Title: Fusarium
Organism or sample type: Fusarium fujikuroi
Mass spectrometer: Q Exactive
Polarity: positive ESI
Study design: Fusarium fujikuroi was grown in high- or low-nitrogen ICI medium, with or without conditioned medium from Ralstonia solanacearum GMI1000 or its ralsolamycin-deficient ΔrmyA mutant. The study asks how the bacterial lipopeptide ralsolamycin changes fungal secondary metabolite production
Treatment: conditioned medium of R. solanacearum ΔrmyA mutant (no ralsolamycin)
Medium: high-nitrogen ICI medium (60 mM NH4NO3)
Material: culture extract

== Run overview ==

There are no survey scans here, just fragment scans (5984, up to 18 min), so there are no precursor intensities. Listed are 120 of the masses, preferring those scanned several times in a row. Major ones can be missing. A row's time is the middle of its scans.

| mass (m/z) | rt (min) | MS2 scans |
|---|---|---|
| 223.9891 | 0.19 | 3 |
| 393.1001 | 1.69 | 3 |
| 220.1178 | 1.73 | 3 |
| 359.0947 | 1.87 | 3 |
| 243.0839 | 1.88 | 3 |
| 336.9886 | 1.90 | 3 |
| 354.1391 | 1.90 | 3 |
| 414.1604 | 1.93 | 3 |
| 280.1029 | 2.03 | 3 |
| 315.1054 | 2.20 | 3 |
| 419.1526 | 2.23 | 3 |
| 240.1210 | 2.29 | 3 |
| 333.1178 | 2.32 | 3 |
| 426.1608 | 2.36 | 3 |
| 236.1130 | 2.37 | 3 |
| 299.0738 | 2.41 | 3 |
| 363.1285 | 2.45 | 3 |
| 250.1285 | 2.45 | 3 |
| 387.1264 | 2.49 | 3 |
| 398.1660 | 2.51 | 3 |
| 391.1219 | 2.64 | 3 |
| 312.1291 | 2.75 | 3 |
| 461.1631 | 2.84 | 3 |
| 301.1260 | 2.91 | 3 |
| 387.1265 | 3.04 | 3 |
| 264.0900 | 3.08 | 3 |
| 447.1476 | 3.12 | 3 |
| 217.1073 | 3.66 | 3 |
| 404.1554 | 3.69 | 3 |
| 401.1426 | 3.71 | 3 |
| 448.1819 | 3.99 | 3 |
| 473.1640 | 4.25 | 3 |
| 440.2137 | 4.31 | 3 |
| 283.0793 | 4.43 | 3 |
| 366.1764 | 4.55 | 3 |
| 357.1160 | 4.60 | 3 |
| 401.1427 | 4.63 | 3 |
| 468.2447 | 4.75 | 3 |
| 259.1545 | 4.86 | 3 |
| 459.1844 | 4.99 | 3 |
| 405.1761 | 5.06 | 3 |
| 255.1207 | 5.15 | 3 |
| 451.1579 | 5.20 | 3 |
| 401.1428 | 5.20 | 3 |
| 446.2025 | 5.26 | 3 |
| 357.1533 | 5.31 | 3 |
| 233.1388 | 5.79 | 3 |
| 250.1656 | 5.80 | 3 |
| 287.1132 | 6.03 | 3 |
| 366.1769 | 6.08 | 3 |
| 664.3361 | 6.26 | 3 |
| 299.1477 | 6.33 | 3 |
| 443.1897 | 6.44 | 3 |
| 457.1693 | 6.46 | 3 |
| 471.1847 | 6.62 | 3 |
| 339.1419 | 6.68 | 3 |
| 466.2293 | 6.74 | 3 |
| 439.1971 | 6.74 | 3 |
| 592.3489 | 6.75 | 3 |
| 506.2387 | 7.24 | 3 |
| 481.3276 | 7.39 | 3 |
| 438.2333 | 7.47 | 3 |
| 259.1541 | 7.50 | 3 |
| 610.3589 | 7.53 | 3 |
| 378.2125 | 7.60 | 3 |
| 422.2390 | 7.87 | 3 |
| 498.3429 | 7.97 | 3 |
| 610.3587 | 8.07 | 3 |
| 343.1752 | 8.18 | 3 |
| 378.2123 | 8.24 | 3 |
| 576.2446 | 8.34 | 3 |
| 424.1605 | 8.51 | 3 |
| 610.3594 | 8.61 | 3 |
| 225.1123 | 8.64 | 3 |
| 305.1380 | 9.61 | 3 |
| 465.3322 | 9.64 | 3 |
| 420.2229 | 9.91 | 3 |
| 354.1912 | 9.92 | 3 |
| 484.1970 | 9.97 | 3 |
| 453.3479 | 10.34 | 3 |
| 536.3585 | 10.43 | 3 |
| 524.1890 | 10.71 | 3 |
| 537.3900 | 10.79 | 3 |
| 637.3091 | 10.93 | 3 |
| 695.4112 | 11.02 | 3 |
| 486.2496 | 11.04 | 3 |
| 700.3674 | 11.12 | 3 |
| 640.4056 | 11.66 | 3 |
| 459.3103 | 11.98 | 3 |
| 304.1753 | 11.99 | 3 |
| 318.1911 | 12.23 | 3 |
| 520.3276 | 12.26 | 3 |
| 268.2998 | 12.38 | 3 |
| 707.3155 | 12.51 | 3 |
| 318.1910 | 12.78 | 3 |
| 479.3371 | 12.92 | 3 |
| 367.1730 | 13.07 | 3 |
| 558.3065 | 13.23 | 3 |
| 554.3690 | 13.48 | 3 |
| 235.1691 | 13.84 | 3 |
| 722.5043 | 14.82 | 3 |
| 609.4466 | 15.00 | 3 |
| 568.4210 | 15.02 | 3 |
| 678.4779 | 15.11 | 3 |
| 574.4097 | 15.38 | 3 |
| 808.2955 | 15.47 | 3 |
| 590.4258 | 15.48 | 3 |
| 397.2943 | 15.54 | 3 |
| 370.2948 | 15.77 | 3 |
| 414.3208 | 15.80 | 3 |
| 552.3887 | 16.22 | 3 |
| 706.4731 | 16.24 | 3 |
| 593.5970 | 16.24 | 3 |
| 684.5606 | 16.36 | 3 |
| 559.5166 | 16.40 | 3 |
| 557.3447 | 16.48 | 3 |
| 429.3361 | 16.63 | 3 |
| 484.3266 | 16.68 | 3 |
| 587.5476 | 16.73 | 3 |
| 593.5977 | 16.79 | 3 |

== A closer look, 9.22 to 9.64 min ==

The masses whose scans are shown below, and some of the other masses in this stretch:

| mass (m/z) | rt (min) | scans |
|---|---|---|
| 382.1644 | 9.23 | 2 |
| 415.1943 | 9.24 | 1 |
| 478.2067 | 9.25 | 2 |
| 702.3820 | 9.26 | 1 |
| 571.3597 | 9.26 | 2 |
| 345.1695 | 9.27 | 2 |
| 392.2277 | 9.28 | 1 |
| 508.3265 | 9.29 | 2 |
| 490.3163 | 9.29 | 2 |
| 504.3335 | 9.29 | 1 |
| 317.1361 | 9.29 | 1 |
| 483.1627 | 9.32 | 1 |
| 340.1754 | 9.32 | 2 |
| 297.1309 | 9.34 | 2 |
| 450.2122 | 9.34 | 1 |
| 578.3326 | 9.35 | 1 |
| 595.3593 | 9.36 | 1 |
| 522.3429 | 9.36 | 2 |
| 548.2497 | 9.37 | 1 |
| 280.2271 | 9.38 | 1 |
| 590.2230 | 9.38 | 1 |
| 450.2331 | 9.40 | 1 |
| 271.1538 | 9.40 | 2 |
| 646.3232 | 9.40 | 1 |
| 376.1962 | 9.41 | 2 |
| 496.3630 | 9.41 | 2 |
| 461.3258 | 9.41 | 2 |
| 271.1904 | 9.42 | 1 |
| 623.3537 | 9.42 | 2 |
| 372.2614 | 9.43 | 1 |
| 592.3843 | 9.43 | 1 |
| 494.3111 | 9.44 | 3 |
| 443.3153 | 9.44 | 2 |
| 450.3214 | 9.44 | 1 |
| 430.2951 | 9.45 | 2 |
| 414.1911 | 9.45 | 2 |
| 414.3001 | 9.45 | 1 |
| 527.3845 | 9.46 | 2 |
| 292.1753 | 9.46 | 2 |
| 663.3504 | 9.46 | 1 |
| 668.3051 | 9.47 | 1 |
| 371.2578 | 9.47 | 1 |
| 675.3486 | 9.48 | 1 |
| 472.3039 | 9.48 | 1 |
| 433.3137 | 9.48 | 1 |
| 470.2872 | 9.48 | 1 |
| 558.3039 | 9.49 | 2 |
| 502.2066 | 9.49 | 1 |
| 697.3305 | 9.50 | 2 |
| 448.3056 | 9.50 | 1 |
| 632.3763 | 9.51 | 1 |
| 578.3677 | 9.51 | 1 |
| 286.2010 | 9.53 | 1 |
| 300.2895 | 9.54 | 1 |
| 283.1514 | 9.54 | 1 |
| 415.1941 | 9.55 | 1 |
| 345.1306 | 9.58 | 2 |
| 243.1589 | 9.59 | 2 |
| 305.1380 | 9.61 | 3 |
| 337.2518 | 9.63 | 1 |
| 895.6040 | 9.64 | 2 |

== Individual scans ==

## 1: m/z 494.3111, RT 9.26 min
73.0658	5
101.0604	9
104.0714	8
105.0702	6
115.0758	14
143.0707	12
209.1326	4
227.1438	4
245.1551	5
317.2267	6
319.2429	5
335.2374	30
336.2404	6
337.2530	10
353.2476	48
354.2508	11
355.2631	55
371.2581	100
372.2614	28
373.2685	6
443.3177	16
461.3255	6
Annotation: Best ion formula, uncertain: C27H44NO7+. This scan alone may not settle the call. Estimated probability 0.63.
Peaks:
371.2581 C24H35O3+
355.2631 C24H35O2+
353.2476 C24H33O2+
337.2530 C24H33O+
335.2374 C24H31O+
319.2429 C24H31+
317.2267 C24H29+
245.1551 C16H21O2+
115.0758 C6H11O2+
105.0702 C8H9+
104.0714 C4H10NO2+
101.0604 C5H9O2+
73.0658 C4H9O+

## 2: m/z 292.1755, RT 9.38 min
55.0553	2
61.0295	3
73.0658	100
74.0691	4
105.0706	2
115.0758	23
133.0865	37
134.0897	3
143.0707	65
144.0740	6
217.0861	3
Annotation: C13H26NO6+; most likely C13H22O6 as [M+NH4]+. No structure assigned. Estimated probability 0.98.
Peaks:
133.0865 C6H13O3+
115.0758 C6H11O2+
73.0658 C4H9O+

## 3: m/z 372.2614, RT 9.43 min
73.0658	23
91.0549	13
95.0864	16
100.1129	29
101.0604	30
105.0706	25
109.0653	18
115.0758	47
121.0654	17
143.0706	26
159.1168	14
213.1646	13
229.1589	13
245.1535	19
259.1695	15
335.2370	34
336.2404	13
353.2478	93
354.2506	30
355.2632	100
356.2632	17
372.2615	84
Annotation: The ion is C24H35O3+. What was isolated is the M+1 isotope of that ion. Estimated probability 0.97.

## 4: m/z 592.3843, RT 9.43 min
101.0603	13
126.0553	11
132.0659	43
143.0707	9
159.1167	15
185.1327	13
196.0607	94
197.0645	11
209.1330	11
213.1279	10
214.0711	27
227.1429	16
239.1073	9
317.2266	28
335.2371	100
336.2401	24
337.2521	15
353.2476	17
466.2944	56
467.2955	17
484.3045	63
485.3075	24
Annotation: Low-mass fragments fit 159.1167 C12H15+, 132.0659 C5H10NO3+. No formula scored well. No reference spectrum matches.

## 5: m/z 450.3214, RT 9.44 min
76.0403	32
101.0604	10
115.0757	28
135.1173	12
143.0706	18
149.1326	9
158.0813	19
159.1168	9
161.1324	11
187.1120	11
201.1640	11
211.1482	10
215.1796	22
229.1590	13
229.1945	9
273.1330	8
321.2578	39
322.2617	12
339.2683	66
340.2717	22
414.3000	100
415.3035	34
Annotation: Level 3: C26H43NO5 | [M+H]+ | glycodeoxycholic acid or isomer | CC(CCC(=O)NCC(=O)O)C1CCC2C3CCC4CC(O)CCC4(C)C3CC(O)C12C.
Peaks:
414.3000 C26H40NO3+ (2 H2O lost)
339.2683 C24H35O+
321.2578 C24H33+
229.1945 C17H25+
229.1590 C16H21O+
215.1796 C16H23+
211.1482 C16H19+
201.1640 C15H21+
161.1324 C12H17+
159.1168 C12H15+
158.0813 C7H12NO3+
149.1326 C11H17+
135.1173 C10H15+

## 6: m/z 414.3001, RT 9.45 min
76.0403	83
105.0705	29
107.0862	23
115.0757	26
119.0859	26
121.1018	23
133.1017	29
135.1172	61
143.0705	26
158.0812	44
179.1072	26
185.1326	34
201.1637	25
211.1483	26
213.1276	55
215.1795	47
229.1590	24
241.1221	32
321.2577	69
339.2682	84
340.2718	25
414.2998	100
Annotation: Appears at about the same time as scan 5, and together they fit one molecule, C26H43NO5, as [M+H]+ there and [M+H-2H2O]+ here. So this ion is probably C26H40NO3+.
Peaks:
414.2998 C26H40NO3+ precursor
339.2682 C24H35O+ (C2H5NO2 lost)
321.2577 C24H33+ (C2H7NO3 lost)
241.1221 C16H17O2+
229.1590 C16H21O+
215.1795 C16H23+
213.1276 C15H17O+
211.1483 C16H19+
201.1637 C15H21+
185.1326 C14H17+
179.1072 C11H15O2+
158.0812 C7H12NO3+
135.1172 C10H15+
133.1017 C10H13+
121.1018 C9H13+
119.0859 C9H11+
115.0757 C6H11O2+
107.0862 C8H11+
105.0705 C8H9+
76.0403 C2H6NO2+

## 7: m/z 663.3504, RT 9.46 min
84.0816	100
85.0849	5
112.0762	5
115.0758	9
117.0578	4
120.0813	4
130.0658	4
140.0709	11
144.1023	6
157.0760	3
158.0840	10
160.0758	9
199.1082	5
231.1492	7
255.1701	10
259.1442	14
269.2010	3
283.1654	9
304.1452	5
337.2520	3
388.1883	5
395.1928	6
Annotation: Best ion formula, uncertain: C35H47N6O7+. Estimated probability 0.79.
Peaks:
395.1928 C18H27N4O6+
388.1883 C20H26N3O5+
304.1452 C19H18N3O+
283.1654 C14H23N2O4+
259.1442 C15H19N2O2+
231.1492 C14H19N2O+
199.1082 C9H15N2O3+
160.0758 C10H10NO+
144.1023 C7H14NO2+
140.0709 C7H10NO2+
130.0658 C9H8N+
120.0813 C8H10N+
115.0758 C6H11O2+
112.0762 C6H10NO+
84.0816 C5H10N+

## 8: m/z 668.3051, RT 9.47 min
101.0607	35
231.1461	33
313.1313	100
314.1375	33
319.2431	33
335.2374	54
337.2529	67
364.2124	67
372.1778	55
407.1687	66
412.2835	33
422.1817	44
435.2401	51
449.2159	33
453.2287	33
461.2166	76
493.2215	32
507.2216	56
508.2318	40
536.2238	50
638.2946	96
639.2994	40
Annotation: C35H43N5NaO7+; most likely C35H43N5O7 as [M+Na]+. No structure assigned. This ion alone may not settle the call. Estimated probability 0.75.
Peaks:
638.2946 C34H41N5NaO6+ (CH2O lost)
461.2166 C24H30N4NaO4+
449.2159 C23H30N4NaO4+
407.1687 C20H24N4NaO4+
319.2431 C24H31+
231.1461 C9H19N4O3+
101.0607 C5H9O2+

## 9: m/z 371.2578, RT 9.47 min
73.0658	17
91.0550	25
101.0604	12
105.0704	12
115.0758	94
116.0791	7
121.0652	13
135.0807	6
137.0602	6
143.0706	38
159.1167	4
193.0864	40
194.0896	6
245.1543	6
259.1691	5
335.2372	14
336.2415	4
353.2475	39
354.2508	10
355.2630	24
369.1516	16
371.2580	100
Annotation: The ion is C24H35O3+. Estimated probability 1.00. Class: Steroids and steroid derivatives.
Peaks:
371.2580 C24H35O3+ precursor
353.2475 C24H33O2+ (H2O lost)
335.2372 C24H31O+ (2 H2O lost)
259.1691 C17H23O2+
245.1543 C16H21O2+
193.0864 C11H13O3+
159.1167 C12H15+
137.0602 C8H9O2+
135.0807 C9H11O+
121.0652 C8H9O+
115.0758 C6H11O2+
105.0704 C8H9+
101.0604 C5H9O2+
91.0550 C7H7+
73.0658 C4H9O+

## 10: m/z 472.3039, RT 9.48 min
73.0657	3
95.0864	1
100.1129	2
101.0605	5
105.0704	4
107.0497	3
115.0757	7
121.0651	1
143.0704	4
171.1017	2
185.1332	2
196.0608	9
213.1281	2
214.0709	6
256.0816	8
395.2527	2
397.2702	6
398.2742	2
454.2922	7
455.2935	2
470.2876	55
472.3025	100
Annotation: Elutes with scan 5, and the two masses fit one molecule, C26H43NO5, as [M+H]+ there and [M+Na]+ here. The ion is then C26H43NNaO5+.

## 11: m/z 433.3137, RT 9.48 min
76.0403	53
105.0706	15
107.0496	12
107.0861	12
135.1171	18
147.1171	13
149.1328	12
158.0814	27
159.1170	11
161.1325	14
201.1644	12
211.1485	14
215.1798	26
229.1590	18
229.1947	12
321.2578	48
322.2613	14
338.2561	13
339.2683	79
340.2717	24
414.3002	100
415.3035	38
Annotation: Best ion formula, uncertain: C23H45O7+. Possibly formed in the source. Estimated probability 0.68.
Peaks:
229.1947 C17H25+
229.1590 C16H21O+
215.1798 C16H23+
211.1485 C16H19+
201.1644 C15H21+
161.1325 C12H17+
159.1170 C12H15+
149.1328 C11H17+
147.1171 C11H15+
135.1171 C10H15+
107.0861 C8H11+
107.0496 C7H7O+
105.0706 C8H9+

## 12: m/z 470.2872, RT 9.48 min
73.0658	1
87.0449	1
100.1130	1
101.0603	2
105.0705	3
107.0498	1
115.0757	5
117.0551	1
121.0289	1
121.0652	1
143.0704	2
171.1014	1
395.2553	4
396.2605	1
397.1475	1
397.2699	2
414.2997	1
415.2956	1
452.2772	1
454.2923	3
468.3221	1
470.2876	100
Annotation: C26H41NNaO5+; most likely C26H41NO5 as [M+Na]+. No structure assigned. Estimated probability 0.87.
Peaks:
470.2876 C26H41NNaO5+ precursor
452.2772 C26H39NNaO4+ (H2O lost)
395.2553 C24H36NaO3+ (C2H5NO2 lost)
171.1014 C9H15O3+
121.0652 C8H9O+
121.0289 C7H5O2+
117.0551 C5H9O3+
115.0757 C6H11O2+
107.0498 C7H7O+
105.0705 C8H9+
101.0603 C5H9O2+
100.1130 C6H14N+
87.0449 C4H7O2+
73.0658 C4H9O+
Possible structures for C26H41NO5 [M+Na]+ (probability):
8% CC(CCC(=O)NCC(=O)O)C1CCC2C3CCC4CC(=O)CCC4(C)C3CC(O)C12C (in silico)
4% 7-oxo-glycolithocholate, CC(CCC(=O)NCC(=O)O)C1CCC2C3C(=O)CC4CC(O)CCC4(C)C3CCC12C
88% something else

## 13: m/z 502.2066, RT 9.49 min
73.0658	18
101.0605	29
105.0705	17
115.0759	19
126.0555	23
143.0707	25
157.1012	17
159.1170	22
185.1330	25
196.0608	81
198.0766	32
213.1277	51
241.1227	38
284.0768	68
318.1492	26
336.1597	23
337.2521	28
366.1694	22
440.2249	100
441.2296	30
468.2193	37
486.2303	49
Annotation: C26H32NO9+; most likely C26H31NO9 as [M+H]+. No structure assigned. This scan alone may not settle the call. Estimated probability 0.82.
Peaks:
336.1597 C21H22NO3+
318.1492 C21H20NO2+
284.0768 C12H14NO7+
241.1227 C16H17O2+
213.1277 C15H17O+
198.0766 C9H12NO4+
196.0608 C9H10NO4+
185.1330 C14H17+
159.1170 C12H15+
157.1012 C12H13+
126.0555 C6H8NO2+
115.0759 C6H11O2+
105.0705 C8H9+
101.0605 C5H9O2+
73.0658 C4H9O+

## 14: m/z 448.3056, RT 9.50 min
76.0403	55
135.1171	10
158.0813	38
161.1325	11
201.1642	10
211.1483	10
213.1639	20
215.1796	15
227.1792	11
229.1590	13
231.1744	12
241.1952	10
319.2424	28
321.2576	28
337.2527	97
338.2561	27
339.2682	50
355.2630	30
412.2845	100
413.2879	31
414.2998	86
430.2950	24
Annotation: [M+H-H2O]+ of C26H43NO6; probably glycocholic acid, CC(CCC(=O)NCC(=O)O)C1CCC2C3C(O)CC4CC(O)CCC4(C)C3CC(O)C12C or a near isomer. Estimated probability 0.87. Class: Steroids and steroid derivatives.
Peaks:
430.2950 C26H40NO4+ (H2O lost)
412.2845 C26H38NO3+ (2 H2O lost)
355.2630 C24H35O2+ (C2H7NO3 lost)
339.2682 C24H35O+
337.2527 C24H33O+
321.2576 C24H33+
319.2424 C24H31+
241.1952 C18H25+
231.1744 C16H23O+
229.1590 C16H21O+
227.1792 C17H23+
215.1796 C16H23+
213.1639 C16H21+
211.1483 C16H19+
201.1642 C15H21+
161.1325 C12H17+
158.0813 C7H12NO3+
135.1171 C10H15+
76.0403 C2H6NO2+
Possible structures for C26H43NO6 [M+H-H2O]+ (probability):
21% glycocholic acid, CC(CCC(=O)NCC(=O)O)C1CCC2C3C(O)CC4CC(O)CCC4(C)C3CC(O)C12C
4% CC(CCC(=O)NCC(=O)O)C1CCC2C3(O)CCC4CC(O)CCC4(C)C3CC(O)C12C
4% glycohyocholic acid, CC(CCC(=O)NCC(=O)O)C1CCC2C3C(O)C(O)C4CC(O)CCC4(C)C3CCC12C
71% something else

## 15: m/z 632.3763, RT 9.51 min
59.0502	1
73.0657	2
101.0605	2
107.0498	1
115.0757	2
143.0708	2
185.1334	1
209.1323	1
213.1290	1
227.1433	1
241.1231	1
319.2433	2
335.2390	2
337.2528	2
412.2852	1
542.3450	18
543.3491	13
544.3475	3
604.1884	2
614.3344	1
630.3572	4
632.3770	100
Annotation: Low-mass fragments fit 107.0498 C7H7O+, 101.0605 C5H9O2+, 73.0657 C4H9O+. No formula scored well. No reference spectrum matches.

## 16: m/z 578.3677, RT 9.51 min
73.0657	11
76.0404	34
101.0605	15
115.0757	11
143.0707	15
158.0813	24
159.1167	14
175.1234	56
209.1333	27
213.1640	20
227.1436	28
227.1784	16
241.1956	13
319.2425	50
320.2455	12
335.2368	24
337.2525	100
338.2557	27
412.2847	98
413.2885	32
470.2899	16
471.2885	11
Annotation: C32H52NO8+; most likely C32H51NO8 as [M+H]+. No structure assigned. Estimated probability 0.80.
Peaks:
470.2899 C25H42O8+•
412.2847 C26H38NO3+
337.2525 C24H33O+
241.1956 C18H25+
227.1436 C16H19O+
213.1640 C16H21+
209.1333 C16H17+
159.1167 C12H15+
158.0813 C7H12NO3+
115.0757 C6H11O2+
101.0605 C5H9O2+
76.0404 C2H6NO2+
73.0657 C4H9O+

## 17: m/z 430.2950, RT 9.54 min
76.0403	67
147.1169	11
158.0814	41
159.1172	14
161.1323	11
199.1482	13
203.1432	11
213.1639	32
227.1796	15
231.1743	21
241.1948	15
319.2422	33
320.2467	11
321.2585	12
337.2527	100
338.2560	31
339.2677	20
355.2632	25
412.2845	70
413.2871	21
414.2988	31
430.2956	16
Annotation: The ion is C26H40NO4+. Estimated probability 1.00.
Peaks:
430.2956 C26H40NO4+ precursor
412.2845 C26H38NO3+ (H2O lost)
355.2632 C24H35O2+ (C2H5NO2 lost)
339.2677 C24H35O+ (C2H5NO3 lost)
337.2527 C24H33O+ (C2H7NO3 lost)
321.2585 C24H33+
319.2422 C24H31+
241.1948 C18H25+
231.1743 C16H23O+
227.1796 C17H23+
213.1639 C16H21+
203.1432 C14H19O+
199.1482 C15H19+
161.1323 C12H17+
159.1172 C12H15+
158.0814 C7H12NO3+
147.1169 C11H15+
76.0403 C2H6NO2+

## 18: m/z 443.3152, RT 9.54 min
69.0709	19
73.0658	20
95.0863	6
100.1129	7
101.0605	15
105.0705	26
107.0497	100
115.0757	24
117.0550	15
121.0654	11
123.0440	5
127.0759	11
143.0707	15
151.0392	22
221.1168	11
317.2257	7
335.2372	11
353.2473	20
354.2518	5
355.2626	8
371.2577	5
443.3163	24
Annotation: Best ion formula, uncertain: C28H43O4+. Estimated probability 0.51.
Peaks:
443.3163 C28H43O4+ precursor
371.2577 C24H35O3+ (C4H8O lost)
355.2626 C24H35O2+ (C4H8O2 lost)
353.2473 C24H33O2+ (C4H10O2 lost)
221.1168 C13H17O3+
151.0392 C8H7O3+
127.0759 C7H11O2+
123.0440 C7H7O2+
121.0654 C8H9O+
117.0550 C5H9O3+
115.0757 C6H11O2+
107.0497 C7H7O+
105.0705 C8H9+
101.0605 C5H9O2+
95.0863 C7H11+
73.0658 C4H9O+
69.0709 C5H9+

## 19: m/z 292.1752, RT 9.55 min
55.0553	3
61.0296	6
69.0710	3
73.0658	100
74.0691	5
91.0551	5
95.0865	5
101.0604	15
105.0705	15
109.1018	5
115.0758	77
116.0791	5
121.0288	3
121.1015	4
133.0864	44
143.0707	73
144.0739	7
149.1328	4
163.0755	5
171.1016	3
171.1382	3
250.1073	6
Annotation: C13H26NO6+; most likely C13H22O6 as [M+NH4]+. No structure assigned. Estimated probability 0.97.
Peaks:
163.0755 C10H11O2+
133.0864 C6H13O3+
115.0758 C6H11O2+
109.1018 C8H13+
105.0705 C8H9+
101.0604 C5H9O2+
95.0865 C7H11+
91.0551 C7H7+
73.0658 C4H9O+
61.0296 C2H5O2+

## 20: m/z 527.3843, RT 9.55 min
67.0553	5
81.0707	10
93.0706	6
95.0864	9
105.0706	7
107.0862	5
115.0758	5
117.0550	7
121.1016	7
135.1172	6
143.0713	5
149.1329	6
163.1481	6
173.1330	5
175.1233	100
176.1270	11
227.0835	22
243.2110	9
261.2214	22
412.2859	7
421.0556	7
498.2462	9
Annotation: Low-mass fragments fit 163.1481 C12H19+, 149.1329 C11H17+, 135.1172 C10H15+, 121.1016 C9H13+, 117.0550 C5H9O3+, 105.0706 C8H9+, 95.0864 C7H11+, 93.0706 C7H9+, 81.0707 C6H9+, 67.0553 C5H7+. Formula candidates: C32H51N2O4+, score 0.28. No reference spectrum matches.

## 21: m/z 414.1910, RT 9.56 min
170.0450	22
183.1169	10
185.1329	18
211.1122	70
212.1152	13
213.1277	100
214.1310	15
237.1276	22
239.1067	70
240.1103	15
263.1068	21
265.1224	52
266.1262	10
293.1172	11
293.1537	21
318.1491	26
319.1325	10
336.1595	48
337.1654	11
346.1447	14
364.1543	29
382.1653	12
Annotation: C23H28NO6+; most likely C23H27NO6 as [M+H]+. No structure assigned. Estimated probability 0.89.
Peaks:
382.1653 C22H24NO5+ (CH4O lost)
364.1543 C22H22NO4+
346.1447 C22H20NO3+
336.1595 C21H22NO3+ (C2H6O3 lost)
319.1325 C21H19O3+
318.1491 C21H20NO2+
293.1537 C20H21O2+
293.1172 C19H17O3+
265.1224 C18H17O2+
263.1068 C18H15O2+
239.1067 C16H15O2+
237.1276 C17H17O+
213.1277 C15H17O+
211.1122 C15H15O+
185.1329 C14H17+
183.1169 C14H15+
170.0450 C7H8NO4+

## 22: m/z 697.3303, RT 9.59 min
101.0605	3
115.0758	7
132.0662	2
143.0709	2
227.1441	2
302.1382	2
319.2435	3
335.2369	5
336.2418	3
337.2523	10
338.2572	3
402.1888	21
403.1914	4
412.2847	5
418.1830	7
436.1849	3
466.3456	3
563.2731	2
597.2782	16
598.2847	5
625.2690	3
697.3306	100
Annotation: Low-mass fragments fit 132.0662 C5H10NO3+, 101.0605 C5H9O2+. No formula scored well. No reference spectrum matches.

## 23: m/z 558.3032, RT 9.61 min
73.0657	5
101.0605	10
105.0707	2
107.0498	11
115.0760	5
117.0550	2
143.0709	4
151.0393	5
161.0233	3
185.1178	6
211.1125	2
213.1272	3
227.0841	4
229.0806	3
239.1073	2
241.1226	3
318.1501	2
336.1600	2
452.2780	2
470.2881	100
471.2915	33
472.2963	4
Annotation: Low-mass fragments fit 107.0498 C7H7O+, 101.0605 C5H9O2+. No formula scored well. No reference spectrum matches.

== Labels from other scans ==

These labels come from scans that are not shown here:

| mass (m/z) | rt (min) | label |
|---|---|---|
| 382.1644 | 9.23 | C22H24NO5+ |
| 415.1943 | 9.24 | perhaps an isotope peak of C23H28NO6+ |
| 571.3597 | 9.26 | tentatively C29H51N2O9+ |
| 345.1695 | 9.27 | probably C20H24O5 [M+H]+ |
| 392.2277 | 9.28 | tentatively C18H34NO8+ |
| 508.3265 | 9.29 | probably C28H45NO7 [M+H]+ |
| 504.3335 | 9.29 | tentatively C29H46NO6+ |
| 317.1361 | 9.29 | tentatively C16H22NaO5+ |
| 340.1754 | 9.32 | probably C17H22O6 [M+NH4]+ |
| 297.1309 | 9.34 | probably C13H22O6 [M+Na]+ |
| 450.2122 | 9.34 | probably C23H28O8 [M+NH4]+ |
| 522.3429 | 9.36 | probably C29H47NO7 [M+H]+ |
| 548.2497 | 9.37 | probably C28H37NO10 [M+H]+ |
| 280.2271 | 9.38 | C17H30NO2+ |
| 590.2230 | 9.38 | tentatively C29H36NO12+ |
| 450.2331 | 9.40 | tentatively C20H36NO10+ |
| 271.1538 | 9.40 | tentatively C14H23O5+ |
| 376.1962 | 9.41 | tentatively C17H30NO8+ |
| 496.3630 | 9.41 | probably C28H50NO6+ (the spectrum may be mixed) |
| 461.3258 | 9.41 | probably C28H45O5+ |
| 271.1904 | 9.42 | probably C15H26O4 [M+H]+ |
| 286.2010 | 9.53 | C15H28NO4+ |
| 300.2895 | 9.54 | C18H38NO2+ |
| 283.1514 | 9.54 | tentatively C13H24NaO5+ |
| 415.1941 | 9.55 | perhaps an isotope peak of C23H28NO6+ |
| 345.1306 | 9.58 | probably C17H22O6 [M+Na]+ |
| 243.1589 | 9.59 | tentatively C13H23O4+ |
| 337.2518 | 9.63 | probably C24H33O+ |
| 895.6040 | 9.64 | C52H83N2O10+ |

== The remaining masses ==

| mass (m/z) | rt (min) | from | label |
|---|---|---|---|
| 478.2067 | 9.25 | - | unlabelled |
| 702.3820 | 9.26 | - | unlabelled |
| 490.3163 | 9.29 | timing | probably [M+H-H2O]+ of the molecule that gives 508.3265 (C28H45NO7) |
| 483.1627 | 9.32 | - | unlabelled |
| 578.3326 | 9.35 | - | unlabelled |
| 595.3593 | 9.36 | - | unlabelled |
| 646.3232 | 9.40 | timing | probably [M+H]+ of the molecule that gives 668.3051 (C35H43N5O7) |
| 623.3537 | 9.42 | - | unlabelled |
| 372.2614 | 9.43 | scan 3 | perhaps an isotope peak of C24H35O3+ |
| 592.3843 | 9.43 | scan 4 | unlabelled |
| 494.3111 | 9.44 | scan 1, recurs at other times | tentatively C27H44NO7+ (perhaps background, or a peak's tail) |
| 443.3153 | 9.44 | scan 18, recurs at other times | tentatively C28H43O4+ (perhaps background, or a peak's tail) |
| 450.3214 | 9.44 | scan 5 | tentatively glycodeoxycholic acid or an isomer, C26H43NO5 [M+H]+ |
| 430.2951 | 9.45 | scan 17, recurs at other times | C26H40NO4+ (perhaps background, or a peak's tail) |
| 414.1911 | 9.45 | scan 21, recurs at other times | probably C23H27NO6 [M+H]+ (perhaps background, or a peak's tail) |
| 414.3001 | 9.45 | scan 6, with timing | probably [M+H-2H2O]+ of the molecule that gives 450.3214 (tentatively glycodeoxycholic acid or an isomer) |
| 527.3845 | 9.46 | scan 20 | unlabelled |
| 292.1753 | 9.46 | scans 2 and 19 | probably C13H22O6 [M+NH4]+ |
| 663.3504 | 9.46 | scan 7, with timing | probably [M+NH4]+ of the molecule that gives 668.3051 (C35H43N5O7) |
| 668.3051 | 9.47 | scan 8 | probably C35H43N5O7 [M+Na]+ |
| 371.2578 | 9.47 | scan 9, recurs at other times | C24H35O3+ (perhaps background, or a peak's tail) |
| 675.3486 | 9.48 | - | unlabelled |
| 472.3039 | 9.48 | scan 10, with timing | probably [M+Na]+ of the molecule that gives 450.3214 (tentatively glycodeoxycholic acid or an isomer) |
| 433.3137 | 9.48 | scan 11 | tentatively C23H45O7+ |
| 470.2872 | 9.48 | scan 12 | probably C26H41NO5 [M+Na]+ |
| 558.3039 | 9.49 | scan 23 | unlabelled |
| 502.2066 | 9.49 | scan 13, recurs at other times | probably C26H31NO9 [M+H]+ (perhaps background, or a peak's tail) |
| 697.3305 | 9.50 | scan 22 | unlabelled |
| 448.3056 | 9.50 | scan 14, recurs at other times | likely glycocholic acid or an isomer, C26H43NO6 [M+H-H2O]+ (perhaps background, or a peak's tail) |
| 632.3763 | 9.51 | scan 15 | unlabelled |
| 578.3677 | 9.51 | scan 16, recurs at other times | probably C32H51NO8 [M+H]+ (perhaps background, or a peak's tail) |
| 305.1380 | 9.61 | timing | probably [M+H-H2O]+ of the molecule that gives 345.1306 (C17H22O6) |

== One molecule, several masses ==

- At 9.29 min, 2 masses probably come from one molecule, C28H45NO7: 508.3265 [M+H]+ and 490.3163 [M+H-H2O]+.
- At 9.44 min, 3 masses probably come from one molecule, tentatively glycodeoxycholic acid or an isomer (C26H43NO5): 450.3214 [M+H]+, 472.3039 [M+Na]+ and 414.3001 [M+H-2H2O]+.
- At 9.47 min, 3 masses probably come from one molecule, C35H43N5O7: 668.3051 [M+Na]+, 646.3232 [M+H]+ and 663.3504 [M+NH4]+.
- At 9.58 min, 2 masses probably come from one molecule, C17H22O6: 345.1306 [M+Na]+ and 305.1380 [M+H-H2O]+.